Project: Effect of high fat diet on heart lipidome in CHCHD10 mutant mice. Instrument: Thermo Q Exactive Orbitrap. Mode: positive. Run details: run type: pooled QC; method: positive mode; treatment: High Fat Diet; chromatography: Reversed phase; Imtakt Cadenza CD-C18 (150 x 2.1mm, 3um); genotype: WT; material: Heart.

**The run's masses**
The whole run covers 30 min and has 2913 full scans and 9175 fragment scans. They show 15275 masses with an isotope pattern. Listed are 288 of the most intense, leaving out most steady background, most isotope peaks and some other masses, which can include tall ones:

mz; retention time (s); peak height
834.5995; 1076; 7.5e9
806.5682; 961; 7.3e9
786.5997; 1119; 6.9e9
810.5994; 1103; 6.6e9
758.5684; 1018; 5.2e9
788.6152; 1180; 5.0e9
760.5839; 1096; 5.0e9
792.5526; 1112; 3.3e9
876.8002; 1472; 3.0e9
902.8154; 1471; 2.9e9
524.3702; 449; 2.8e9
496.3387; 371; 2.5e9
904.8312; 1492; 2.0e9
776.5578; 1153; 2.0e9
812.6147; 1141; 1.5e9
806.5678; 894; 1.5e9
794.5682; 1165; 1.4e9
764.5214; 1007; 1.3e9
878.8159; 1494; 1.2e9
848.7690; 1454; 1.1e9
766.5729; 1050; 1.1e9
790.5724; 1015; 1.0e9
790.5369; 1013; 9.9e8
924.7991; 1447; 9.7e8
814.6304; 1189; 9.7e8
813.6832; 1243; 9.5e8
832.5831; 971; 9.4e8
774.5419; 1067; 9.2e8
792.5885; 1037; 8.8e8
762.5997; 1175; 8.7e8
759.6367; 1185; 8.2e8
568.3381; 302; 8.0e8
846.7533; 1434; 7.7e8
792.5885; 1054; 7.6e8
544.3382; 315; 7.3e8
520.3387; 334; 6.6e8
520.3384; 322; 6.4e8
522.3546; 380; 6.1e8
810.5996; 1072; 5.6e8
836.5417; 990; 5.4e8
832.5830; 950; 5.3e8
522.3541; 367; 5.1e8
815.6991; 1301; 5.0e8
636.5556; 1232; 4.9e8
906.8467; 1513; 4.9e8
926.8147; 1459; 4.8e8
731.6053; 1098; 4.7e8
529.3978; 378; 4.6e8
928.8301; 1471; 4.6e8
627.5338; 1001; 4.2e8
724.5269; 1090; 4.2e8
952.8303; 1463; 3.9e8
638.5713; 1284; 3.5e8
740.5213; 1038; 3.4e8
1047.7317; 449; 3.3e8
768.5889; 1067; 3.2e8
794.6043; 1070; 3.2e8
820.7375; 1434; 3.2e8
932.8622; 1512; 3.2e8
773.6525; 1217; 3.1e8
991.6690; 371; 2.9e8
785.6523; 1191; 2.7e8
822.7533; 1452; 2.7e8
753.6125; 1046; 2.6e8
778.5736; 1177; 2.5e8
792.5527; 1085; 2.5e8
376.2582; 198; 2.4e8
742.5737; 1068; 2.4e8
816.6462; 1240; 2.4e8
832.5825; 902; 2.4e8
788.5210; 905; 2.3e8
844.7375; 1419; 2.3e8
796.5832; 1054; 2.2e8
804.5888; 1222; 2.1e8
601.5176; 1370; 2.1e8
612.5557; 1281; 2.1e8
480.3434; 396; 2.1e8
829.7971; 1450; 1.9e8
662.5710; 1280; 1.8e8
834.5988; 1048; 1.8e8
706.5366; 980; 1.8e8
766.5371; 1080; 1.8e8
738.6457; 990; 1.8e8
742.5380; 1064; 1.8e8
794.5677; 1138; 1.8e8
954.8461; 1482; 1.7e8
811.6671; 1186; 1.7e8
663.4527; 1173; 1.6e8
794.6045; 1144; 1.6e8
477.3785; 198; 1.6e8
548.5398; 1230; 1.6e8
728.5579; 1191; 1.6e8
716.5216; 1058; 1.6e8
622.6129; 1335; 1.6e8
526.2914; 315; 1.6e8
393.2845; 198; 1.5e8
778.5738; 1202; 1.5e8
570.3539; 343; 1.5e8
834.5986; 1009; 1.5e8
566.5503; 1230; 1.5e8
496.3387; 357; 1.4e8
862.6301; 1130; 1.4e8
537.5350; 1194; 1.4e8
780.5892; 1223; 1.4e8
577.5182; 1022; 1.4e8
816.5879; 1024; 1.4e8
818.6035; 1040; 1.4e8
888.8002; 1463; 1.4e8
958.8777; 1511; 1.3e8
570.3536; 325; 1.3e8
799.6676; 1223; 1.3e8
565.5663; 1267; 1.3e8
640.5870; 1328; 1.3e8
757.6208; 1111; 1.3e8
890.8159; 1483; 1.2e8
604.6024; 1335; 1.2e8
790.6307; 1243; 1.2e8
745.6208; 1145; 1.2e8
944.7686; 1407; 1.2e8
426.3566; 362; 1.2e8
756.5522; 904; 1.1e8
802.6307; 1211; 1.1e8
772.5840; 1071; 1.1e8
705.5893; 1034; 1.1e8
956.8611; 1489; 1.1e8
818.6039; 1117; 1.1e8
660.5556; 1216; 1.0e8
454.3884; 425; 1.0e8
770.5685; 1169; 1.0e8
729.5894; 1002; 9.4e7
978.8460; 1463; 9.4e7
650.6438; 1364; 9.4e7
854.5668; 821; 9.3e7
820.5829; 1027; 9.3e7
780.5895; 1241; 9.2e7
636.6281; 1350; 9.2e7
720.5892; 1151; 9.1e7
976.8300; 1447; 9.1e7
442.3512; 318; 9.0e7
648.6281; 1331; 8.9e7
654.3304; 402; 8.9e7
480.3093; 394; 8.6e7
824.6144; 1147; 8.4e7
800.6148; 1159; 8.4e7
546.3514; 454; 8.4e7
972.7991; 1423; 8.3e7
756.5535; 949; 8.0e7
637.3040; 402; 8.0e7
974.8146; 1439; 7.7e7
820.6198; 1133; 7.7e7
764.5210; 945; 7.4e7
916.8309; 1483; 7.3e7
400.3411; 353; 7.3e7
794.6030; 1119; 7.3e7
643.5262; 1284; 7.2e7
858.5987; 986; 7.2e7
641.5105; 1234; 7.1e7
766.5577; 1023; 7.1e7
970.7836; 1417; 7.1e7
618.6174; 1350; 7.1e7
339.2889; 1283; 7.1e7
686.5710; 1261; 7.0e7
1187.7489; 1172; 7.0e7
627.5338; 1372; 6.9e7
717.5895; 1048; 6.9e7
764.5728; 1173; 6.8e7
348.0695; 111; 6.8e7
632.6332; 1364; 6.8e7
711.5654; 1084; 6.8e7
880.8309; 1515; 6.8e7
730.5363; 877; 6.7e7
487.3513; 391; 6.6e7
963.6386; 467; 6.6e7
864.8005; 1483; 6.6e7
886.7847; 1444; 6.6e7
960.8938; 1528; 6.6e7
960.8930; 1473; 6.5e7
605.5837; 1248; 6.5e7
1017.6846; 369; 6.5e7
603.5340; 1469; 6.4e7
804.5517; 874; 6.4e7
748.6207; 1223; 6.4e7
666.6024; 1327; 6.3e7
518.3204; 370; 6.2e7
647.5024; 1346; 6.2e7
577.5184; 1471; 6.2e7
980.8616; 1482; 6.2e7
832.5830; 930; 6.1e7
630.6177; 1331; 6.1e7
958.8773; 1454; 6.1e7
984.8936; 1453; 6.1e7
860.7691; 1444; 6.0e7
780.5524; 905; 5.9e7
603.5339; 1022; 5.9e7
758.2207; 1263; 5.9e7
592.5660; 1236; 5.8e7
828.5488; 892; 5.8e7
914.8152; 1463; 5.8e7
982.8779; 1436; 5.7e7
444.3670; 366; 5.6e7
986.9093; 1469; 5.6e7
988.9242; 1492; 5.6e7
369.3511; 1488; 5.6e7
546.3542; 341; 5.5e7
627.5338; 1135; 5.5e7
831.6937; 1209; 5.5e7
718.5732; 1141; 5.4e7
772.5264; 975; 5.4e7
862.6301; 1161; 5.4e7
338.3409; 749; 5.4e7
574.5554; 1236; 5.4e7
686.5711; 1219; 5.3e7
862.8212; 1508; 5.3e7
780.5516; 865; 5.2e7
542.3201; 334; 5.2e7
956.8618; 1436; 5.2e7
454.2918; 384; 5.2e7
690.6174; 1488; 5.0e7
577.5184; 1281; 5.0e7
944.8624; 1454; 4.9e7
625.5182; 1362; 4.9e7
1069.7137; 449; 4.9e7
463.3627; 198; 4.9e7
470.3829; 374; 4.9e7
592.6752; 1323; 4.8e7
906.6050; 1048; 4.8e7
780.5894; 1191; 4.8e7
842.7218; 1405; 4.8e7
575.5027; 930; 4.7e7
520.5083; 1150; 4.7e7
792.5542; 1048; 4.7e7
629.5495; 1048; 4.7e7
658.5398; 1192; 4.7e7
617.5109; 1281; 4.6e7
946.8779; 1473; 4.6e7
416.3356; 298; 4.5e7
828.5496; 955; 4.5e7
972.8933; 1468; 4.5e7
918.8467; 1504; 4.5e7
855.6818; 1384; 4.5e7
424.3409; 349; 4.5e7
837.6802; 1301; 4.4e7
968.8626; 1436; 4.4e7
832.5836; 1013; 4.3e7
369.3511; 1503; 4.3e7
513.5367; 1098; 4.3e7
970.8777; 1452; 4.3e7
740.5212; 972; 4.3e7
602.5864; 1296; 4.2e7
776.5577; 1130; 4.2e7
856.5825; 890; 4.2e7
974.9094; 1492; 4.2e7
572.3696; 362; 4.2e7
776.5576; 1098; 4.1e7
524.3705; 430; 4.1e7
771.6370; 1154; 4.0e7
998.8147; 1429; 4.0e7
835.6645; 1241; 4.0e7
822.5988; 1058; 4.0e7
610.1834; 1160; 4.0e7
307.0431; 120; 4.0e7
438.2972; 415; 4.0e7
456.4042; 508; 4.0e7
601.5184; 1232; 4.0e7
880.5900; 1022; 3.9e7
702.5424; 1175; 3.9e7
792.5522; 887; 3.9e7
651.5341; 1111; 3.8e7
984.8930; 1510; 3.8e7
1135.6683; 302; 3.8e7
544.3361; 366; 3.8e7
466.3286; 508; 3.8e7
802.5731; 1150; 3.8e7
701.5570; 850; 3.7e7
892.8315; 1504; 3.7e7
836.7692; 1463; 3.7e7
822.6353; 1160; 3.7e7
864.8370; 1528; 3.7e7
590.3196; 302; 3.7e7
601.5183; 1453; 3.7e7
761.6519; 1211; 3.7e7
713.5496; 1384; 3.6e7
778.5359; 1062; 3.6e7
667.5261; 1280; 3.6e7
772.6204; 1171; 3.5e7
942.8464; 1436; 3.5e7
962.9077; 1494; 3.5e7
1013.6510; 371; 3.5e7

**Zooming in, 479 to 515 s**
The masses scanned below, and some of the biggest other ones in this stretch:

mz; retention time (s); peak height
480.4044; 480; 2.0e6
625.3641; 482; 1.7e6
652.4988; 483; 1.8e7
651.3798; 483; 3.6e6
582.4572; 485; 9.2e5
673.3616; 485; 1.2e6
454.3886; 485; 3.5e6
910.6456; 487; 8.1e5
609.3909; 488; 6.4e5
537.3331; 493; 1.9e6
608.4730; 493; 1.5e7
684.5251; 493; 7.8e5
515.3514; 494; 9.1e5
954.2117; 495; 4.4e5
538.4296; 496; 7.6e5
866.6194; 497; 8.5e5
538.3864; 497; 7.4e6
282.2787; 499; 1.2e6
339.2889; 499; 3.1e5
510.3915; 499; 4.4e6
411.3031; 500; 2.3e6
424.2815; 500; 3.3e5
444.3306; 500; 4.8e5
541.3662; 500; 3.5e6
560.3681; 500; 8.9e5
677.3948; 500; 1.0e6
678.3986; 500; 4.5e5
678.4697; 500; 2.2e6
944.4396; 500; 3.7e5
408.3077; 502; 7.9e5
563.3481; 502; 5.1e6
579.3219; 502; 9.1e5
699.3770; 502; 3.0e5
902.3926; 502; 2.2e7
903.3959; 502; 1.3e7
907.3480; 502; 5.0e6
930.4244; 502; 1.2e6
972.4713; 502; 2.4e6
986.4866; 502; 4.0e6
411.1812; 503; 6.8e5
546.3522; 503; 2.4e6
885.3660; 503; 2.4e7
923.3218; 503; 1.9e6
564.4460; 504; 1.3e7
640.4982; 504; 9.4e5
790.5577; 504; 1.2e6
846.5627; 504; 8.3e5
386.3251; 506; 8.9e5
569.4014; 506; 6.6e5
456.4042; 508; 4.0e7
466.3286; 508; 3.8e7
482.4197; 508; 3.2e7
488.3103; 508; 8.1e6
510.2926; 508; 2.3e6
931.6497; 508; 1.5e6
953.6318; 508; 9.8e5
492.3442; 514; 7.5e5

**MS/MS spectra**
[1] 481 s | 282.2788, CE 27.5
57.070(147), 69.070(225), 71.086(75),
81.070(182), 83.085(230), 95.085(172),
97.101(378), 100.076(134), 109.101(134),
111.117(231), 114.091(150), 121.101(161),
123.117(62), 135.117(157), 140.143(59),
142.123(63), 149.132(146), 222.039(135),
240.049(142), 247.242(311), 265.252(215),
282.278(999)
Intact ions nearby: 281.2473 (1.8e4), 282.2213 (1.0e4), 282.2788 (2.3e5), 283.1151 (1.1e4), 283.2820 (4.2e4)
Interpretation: Tentatively the lipid FA 18:1 amide (C18H35NO, [M+H]+). Estimated probability 0.61.
Peak formulas, by exact mass: 282.278 C18H36NO+ precursor; 265.252 C18H33O+ (loss of NH3); 247.242 C18H31+ (loss of H2O + NH3); 149.132 C11H17+; 142.123 C8H16NO+; 140.143 C9H18N+; 135.117 C10H15+; 123.117 C9H15+; 121.101 C9H13+; 114.091 C6H12NO+; 111.117 C8H15+; 109.101 C8H13+; 100.076 C5H10NO+; 97.101 C7H13+; 95.085 C7H11+; 83.085 C6H11+; 81.070 C6H9+; 71.086 C5H11+; 69.070 C5H9+; 57.070 C4H9+

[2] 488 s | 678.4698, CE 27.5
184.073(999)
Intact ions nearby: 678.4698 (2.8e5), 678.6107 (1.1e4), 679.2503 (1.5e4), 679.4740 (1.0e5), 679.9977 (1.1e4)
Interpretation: Tentatively the lipid PC 27:1;O (C35H68NO9P, [M+H]+). This ion alone may not settle the call. Estimated probability 0.70.

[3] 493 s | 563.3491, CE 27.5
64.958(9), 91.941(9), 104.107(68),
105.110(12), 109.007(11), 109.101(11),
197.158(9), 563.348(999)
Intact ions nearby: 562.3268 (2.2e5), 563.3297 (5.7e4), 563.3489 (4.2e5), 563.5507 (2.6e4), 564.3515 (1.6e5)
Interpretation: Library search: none. Formula: undetermined. By mass alone: 109.101 C8H13+, 104.107 C5H14NO+. Commonly read as 104.107 (choline), though other structures fit.

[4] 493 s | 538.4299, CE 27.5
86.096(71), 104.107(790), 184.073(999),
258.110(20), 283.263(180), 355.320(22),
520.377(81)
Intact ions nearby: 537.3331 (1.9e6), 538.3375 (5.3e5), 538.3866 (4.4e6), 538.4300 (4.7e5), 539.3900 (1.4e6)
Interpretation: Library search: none. Formula: undetermined. By mass alone: 104.107 C5H14NO+, 86.096 C5H12N+. Commonly read as 104.107 (choline), though other structures fit. The spectrum may be mixed.

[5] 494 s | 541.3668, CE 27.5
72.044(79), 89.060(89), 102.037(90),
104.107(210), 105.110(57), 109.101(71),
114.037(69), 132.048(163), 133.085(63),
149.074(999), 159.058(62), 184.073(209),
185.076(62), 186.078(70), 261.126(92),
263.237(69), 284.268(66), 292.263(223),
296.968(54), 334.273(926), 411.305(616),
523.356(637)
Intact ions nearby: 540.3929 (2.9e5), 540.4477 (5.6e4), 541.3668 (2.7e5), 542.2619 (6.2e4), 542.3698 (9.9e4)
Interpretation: Ion C29H53N2O5S+, likely [M+H]+ of C29H52N2O5S; structure open. This scan alone may not settle the call. Estimated probability 0.86.
Peak formulas, by exact mass: 523.356 C29H51N2O4S+ (loss of H2O); 411.305 C23H43N2O2S+; 334.273 C21H36NO2+; 292.263 C19H34NO+; 263.237 C18H31O+; 261.126 C11H21N2O3S+; 159.058 C6H11N2OS+; 149.074 C5H13N2OS+; 132.048 C5H10NOS+; 114.037 C5H8NS+; 109.101 C8H13+; 104.107 C5H14NO+; 102.037 C4H8NS+; 72.044 C3H6NO+

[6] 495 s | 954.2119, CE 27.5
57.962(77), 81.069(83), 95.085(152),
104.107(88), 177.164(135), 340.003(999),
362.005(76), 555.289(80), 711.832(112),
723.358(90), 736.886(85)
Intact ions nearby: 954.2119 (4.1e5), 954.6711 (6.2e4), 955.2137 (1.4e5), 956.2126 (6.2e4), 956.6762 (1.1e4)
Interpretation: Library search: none. Formula: undetermined. By mass alone: 104.107 C5H14NO+, 95.085 C7H11+, 81.069 C6H9+.

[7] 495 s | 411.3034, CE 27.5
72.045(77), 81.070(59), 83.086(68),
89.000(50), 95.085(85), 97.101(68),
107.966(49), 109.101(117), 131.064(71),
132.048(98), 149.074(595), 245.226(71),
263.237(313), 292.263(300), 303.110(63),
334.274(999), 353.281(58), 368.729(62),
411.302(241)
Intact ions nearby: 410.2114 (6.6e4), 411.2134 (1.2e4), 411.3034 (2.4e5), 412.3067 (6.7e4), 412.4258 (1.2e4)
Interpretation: Comes out with scan 5, which has this ion among its fragments, so it may be a piece formed before the scan. Without that clue: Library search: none. Formula candidates: C23H43N2O2S+ 0.21. By mass alone: 109.101 C8H13+, 97.101 C7H13+, 95.085 C7H11+, 83.086 C6H11+, 81.070 C6H9+, 72.045 C3H6NO+.

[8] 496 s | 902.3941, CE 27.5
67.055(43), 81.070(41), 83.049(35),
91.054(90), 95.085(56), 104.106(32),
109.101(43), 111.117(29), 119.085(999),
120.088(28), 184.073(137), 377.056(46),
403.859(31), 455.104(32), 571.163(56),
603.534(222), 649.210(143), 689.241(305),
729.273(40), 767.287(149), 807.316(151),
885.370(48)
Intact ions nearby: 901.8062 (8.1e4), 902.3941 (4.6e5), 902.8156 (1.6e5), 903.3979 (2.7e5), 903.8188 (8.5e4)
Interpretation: Tentative composition C53H62NO8P2+. This ion alone may not settle the call. Estimated probability 0.74.
Peak formulas, by exact mass: 885.370 C53H59O8P2+ (loss of NH3); 767.287 C44H49O8P2+; 729.273 C41H47O8P2+; 689.241 C38H43O8P2+; 649.210 C35H39O8P2+; 571.163 C29H33O8P2+; 119.085 C9H11+; 109.101 C8H13+; 95.085 C7H11+; 91.054 C7H7+; 81.070 C6H9+; 67.055 C5H7+

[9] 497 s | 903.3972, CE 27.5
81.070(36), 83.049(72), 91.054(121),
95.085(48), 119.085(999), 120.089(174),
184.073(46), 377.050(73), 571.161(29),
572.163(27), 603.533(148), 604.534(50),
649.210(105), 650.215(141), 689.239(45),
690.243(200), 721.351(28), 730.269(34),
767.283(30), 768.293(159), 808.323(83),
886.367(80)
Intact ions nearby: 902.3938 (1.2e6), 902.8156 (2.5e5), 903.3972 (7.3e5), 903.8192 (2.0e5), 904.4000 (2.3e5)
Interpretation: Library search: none. Formula: undetermined. By mass alone: 119.085 C9H11+, 91.054 C7H7+, 83.049 C5H7O+.

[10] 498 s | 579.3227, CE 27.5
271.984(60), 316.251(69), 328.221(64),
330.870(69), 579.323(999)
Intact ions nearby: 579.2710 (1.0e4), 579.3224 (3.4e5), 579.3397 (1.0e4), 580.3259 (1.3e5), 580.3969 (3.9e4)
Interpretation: Appears at about the same time as scan 5, and the two masses fit one molecule, C29H52N2O5S, as [M+H]+ there and [M+K]+ here. The ion is then C29H52KN2O5S+.

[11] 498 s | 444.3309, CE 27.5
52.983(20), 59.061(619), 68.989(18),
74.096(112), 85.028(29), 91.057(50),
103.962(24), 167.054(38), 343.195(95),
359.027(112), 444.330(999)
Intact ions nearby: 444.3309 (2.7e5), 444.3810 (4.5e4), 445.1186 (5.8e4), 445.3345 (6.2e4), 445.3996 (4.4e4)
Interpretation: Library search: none. Formula: undetermined. By mass alone: 74.096 C4H12N+, 59.061 C2H7N2+.

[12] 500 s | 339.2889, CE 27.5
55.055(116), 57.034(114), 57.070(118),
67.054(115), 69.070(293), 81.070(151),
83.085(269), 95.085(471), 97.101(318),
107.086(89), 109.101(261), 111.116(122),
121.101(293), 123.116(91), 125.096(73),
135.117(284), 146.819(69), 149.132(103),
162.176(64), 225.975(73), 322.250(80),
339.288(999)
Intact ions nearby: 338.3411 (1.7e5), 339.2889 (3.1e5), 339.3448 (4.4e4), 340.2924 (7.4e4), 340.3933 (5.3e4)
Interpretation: Ion C21H39O3+, likely [M+H-H2O]+ of C21H40O4; structure open. Estimated probability 0.96. Class: Glycerolipids.
Peak formulas, by exact mass: 339.288 C21H39O3+ precursor; 149.132 C11H17+; 135.117 C10H15+; 125.096 C8H13O+; 123.116 C9H15+; 121.101 C9H13+; 111.116 C8H15+; 109.101 C8H13+; 107.086 C8H11+; 97.101 C7H13+; 95.085 C7H11+; 83.085 C6H11+; 81.070 C6H9+; 69.070 C5H9+; 67.054 C5H7+; 57.070 C4H9+; 57.034 C3H5O+; 55.055 C4H7+

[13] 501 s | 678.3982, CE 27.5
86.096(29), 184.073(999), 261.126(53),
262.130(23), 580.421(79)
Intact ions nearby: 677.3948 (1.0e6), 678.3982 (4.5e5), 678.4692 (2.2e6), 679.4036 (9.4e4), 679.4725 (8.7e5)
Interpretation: Tentative composition C33H61NO11P+. The spectrum may be mixed.
Peak formulas, by exact mass: 580.421 C33H58NO7+ (loss of H3PO4); 261.126 C19H17O+

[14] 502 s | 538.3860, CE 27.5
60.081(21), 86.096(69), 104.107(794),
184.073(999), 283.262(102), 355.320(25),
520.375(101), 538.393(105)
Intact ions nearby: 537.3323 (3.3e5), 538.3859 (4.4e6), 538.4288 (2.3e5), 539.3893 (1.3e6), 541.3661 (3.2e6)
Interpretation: LPC 19:0, C27H56NO7P, [M+H]+; lysophosphatidylcholine by its class-specific fragments.
Peak formulas, by exact mass: 520.375 C27H55NO6P+ (loss of H2O); 283.262 C18H35O2+; 104.107 C5H14NO+; 86.096 C5H12N+

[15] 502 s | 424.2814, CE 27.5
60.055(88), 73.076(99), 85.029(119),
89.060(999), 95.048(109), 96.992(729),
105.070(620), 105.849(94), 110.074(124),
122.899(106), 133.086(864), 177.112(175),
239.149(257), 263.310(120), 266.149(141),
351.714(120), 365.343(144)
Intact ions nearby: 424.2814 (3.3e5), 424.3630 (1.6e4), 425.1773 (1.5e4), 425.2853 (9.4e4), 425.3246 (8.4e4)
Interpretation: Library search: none. Formula candidates: C20H43NO6P+ 0.69. Top candidate: [M+H]+ of C20H42NO6P. Under C20H43NO6P+: assigned product ions: 133.086 C6H13O3+, 105.070 C8H9+, 96.992 C4HO3+, 89.060 C4H9O2+, 85.029 C4H5O2+.

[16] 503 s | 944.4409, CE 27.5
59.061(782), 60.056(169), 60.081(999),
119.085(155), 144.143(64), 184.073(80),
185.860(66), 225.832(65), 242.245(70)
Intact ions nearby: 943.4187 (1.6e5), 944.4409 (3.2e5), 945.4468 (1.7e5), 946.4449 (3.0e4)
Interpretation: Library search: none. Formula: undetermined. By mass alone: 119.085 C9H11+, 60.081 C3H10N+, 59.061 C2H7N2+.

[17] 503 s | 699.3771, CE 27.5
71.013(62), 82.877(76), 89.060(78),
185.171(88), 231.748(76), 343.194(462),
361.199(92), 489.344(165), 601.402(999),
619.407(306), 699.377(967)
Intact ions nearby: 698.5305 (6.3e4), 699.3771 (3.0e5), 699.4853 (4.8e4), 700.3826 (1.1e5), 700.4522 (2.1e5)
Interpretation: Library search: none. Formula: undetermined. Losses from the precursor: H3PO4 to 601.402. By mass alone: 89.060 C4H9O2+, 71.013 C3H3O2+.

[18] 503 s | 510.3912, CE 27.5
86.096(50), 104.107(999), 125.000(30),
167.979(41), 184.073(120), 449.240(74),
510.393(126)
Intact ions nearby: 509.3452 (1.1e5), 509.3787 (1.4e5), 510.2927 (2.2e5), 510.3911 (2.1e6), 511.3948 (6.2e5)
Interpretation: C26H56NO6P, seen as [M+H]+: LPC O-18:0. Belongs to ether lysophosphatidylcholine.
Peak formulas, by exact mass: 510.393 C26H57NO6P+ precursor; 125.000 C2H6O4P+; 104.107 C5H14NO+; 86.096 C5H12N+

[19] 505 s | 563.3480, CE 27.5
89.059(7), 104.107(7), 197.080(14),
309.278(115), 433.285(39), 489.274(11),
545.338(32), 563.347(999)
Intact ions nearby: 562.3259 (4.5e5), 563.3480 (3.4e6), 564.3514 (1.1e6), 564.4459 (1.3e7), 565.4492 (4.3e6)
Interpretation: Comes out with scan 5, and the two masses fit one molecule, C29H52N2O5S, as [M+H]+ there and [M+Na]+ here. That would make the ion C29H52N2NaO5S+.
Peak formulas, by exact mass: 563.347 C29H52N2NaO5S+ precursor; 545.338 C29H50N2NaO4S+ (loss of H2O); 489.274 C25H42N2NaO4S+ (loss of C4H10O); 433.285 C23H42N2NaO2S+; 309.278 C20H37O2+; 197.080 C10H13O4+; 104.107 C5H14NO+

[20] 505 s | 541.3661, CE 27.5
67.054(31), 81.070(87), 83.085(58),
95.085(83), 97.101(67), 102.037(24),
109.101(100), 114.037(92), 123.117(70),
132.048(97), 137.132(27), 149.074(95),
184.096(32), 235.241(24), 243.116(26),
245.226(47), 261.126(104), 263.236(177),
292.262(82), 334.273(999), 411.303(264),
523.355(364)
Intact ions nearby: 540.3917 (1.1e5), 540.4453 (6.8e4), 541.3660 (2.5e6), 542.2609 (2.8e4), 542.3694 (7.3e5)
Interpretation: Ion C29H53N2O5S+, likely [M+H]+ of C29H52N2O5S; structure open. Estimated probability 0.93.
Peak formulas, by exact mass: 523.355 C29H51N2O4S+ (loss of H2O); 411.303 C23H43N2O2S+; 334.273 C21H36NO2+; 292.262 C19H34NO+; 263.236 C18H31O+; 261.126 C11H21N2O3S+; 245.226 C18H29+; 149.074 C5H13N2OS+; 132.048 C5H10NOS+; 123.117 C9H15+; 114.037 C5H8NS+; 109.101 C8H13+; 97.101 C7H13+; 95.085 C7H11+; 83.085 C6H11+; 81.070 C6H9+

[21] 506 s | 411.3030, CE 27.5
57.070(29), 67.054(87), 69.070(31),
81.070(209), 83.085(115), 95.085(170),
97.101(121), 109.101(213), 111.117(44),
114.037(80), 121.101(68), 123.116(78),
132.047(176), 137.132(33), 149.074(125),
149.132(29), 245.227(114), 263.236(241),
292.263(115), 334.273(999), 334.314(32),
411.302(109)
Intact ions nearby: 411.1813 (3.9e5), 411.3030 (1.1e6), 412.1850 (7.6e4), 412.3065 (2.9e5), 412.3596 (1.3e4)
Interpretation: This mass peaks at the same time as that of scan 5, whose fragments include this mass, so it may be a piece formed before the scan. From this scan alone: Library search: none. Formula candidates: C23H43N2O2S+ 0.16. By mass alone: 123.116 C9H15+, 121.101 C9H13+, 109.101 C8H13+, 97.101 C7H13+, 95.085 C7H11+, 83.085 C6H11+, 81.070 C6H9+, 67.054 C5H7+.

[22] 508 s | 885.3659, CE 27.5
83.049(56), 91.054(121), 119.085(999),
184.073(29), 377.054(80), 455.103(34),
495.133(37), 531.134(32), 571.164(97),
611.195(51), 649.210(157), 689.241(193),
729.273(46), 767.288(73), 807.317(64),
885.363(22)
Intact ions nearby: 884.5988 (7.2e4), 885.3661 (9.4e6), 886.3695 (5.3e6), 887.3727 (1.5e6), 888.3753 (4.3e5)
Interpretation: Elutes with scan 8, and the two masses fit one molecule, C53H58O8P2, as [M+NH4]+ there and [M+H]+ here. [M+H]+ of C53H58O8P2; best candidate, uncertain: CC(C)(c1ccccc1)c1ccc(OP2(=O)OCC3(CO2)COP(=O)(Oc2ccc(C(C)(C)c4ccccc4)cc2C(C)(C)c2ccccc2)OC3)c(C(C)(C)c2ccccc2)c1. Estimated probability 0.56.
Peak formulas, by exact mass: 885.363 C53H59O8P2+ precursor; 807.317 C47H53O8P2+ (loss of C6H6); 767.288 C44H49O8P2+; 729.273 C41H47O8P2+; 689.241 C38H43O8P2+; 649.210 C35H39O8P2+; 611.195 C32H37O8P2+; 377.054 C14H19O8P2+; 119.085 C9H11+; 91.054 C7H7+; 83.049 C5H7O+
Ranked candidates for C53H58O8P2 [M+H]+: CC(C)(c1ccccc1)c1ccc(OP2(=O)OCC3(CO2)COP(=O)(Oc2ccc(C(C)(C)c4ccccc4)cc2C(C)(C)c2ccccc2)OC3)c(C(C)(C)c2ccccc2)c1: 56%; not listed: 44%

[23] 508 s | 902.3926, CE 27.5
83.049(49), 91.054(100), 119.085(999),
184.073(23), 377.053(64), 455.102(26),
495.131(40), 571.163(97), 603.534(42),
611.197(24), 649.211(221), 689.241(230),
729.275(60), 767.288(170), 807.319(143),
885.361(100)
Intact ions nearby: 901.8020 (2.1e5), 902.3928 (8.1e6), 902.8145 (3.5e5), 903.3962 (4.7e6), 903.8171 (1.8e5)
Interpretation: Comes out with scan 22, and together they fit one molecule, C53H58O8P2, as [M+H]+ there and [M+NH4]+ here. The ion is then C53H62NO8P2+.
Peak formulas, by exact mass: 807.319 C47H53O8P2+ (loss of C6H9N); 767.288 C44H49O8P2+; 729.275 C41H47O8P2+; 689.241 C38H43O8P2+; 571.163 C29H33O8P2+; 377.053 C14H19O8P2+; 119.085 C9H11+; 91.054 C7H7+; 83.049 C5H7O+

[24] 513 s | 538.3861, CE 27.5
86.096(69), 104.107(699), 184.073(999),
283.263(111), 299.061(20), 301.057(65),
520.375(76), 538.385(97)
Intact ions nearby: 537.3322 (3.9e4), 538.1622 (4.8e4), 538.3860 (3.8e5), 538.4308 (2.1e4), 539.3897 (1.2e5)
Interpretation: Level 3: LPC 19:0 | C27H56NO7P | [M+H]+.
Peak formulas, by exact mass: 538.385 C27H57NO7P+ precursor; 520.375 C27H55NO6P+ (loss of H2O); 283.263 C18H35O2+; 104.107 C5H14NO+; 86.096 C5H12N+

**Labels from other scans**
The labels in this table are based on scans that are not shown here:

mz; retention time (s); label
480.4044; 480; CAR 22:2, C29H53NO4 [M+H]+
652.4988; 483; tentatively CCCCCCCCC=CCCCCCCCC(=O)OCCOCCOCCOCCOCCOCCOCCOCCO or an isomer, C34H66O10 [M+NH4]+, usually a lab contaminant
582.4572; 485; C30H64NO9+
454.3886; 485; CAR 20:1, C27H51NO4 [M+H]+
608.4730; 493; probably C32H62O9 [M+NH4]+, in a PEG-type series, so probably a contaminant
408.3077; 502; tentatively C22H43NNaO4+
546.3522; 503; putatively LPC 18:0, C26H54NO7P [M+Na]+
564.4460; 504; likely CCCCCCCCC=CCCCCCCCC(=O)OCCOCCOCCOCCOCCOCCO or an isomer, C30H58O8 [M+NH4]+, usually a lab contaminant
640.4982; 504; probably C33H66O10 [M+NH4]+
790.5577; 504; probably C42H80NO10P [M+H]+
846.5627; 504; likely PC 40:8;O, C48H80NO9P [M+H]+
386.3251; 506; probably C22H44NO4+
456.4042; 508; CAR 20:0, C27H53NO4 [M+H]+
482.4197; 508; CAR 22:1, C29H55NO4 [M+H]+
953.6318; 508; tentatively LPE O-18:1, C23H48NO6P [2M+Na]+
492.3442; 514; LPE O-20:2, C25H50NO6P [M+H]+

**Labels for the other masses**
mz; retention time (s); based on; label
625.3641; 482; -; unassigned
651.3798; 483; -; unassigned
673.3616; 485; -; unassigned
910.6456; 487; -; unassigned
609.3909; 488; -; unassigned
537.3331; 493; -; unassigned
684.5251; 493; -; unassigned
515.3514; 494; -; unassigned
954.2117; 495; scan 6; unassigned
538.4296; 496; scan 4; unassigned
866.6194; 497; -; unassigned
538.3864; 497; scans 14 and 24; LPC 19:0, C27H56NO7P [M+H]+
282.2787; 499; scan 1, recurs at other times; tentatively FA 18:1 amide, C18H35NO [M+H]+, usually a lab contaminant (perhaps background, or a peak's tail)
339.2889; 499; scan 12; probably C21H40O4 [M+H-H2O]+
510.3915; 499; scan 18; putatively LPC O-18:0, C26H56NO6P [M+H]+
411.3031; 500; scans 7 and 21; unassigned
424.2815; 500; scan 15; unassigned
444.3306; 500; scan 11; unassigned
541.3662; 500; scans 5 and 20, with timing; probably [M+H]+ of the molecule that gives 563.3481 (C29H52N2O5S)
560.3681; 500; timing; probably [M+Na]+ of the molecule that gives 538.3864 (LPC 19:0)
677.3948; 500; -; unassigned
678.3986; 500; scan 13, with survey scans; probably an isotope peak of 677.3948, and not the ion that its scan alone suggests
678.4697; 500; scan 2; tentatively PC 27:1;O, C35H68NO9P [M+H]+
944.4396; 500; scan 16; unassigned
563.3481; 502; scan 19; probably C29H52N2O5S [M+Na]+
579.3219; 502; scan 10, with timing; probably [M+K]+ of the molecule that gives 563.3481 (C29H52N2O5S)
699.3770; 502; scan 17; unassigned
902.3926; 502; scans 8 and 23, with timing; probably [M+NH4]+ of the molecule that gives 885.3660 (C53H58O8P2), usually a lab contaminant
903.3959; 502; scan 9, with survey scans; probably an isotope peak of 902.3926
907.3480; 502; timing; probably [M+Na]+ of the molecule that gives 885.3660 (C53H58O8P2), usually a lab contaminant
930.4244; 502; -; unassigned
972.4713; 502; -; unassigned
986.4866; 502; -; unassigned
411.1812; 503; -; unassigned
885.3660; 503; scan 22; tentatively CC(C)(c1ccccc1)c1ccc(OP2(=O)OCC3(CO2)COP(=O)(Oc2ccc(C(C)(C)c4ccccc4)cc2C(C)(C)c2ccccc2)OC3)c(C(C)(C)c2ccccc2)c1, C53H58O8P2 [M+H]+, usually a lab contaminant
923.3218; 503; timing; probably [M+K]+ of the molecule that gives 885.3660 (C53H58O8P2), usually a lab contaminant
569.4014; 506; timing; probably [M+Na]+ of the molecule that gives 564.4460 (likely CCCCCCCCC=CCCCCCCCC(=O)OCCOCCOCCOCCOCCOCCO or an isomer), usually a lab contaminant
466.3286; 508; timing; probably [M+H]+ of the molecule that gives 953.6318 (tentatively LPE O-18:1)
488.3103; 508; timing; probably [M+Na]+ of the molecule that gives 953.6318 (tentatively LPE O-18:1)
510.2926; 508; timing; probably [M+2Na-H]+ of the molecule that gives 953.6318 (tentatively LPE O-18:1)
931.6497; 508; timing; probably [2M+H]+ of the molecule that gives 953.6318 (tentatively LPE O-18:1)

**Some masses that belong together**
- At 497 s, 2 masses probably come from one molecule, LPC 19:0 (C27H56NO7P): 538.3864 [M+H]+ and 560.3681 [M+Na]+.
- At 502 s, 3 masses probably come from one molecule, C29H52N2O5S: 563.3481 [M+Na]+, 541.3662 [M+H]+ and 579.3219 [M+K]+.
- At 503 s, 4 masses probably come from one molecule, tentatively CC(C)(c1ccccc1)c1ccc(OP2(=O)OCC3(CO2)COP(=O)(Oc2ccc(C(C)(C)c4ccccc4)cc2C(C)(C)c2ccccc2)OC3)c(C(C)(C)c2ccccc2)c1 (C53H58O8P2), usually a lab contaminant: 885.3660 [M+H]+, 907.3480 [M+Na]+, 902.3926 [M+NH4]+ and 923.3218 [M+K]+.
- At 504 s, 2 masses probably come from one molecule, likely CCCCCCCCC=CCCCCCCCC(=O)OCCOCCOCCOCCOCCOCCO or an isomer (C30H58O8), usually a lab contaminant: 564.4460 [M+NH4]+ and 569.4014 [M+Na]+.
- At 508 s, 5 masses probably come from one molecule, tentatively LPE O-18:1 (C23H48NO6P): 953.6318 [2M+Na]+, 466.3286 [M+H]+, 488.3103 [M+Na]+, 510.2926 [M+2Na-H]+ and 931.6497 [2M+H]+.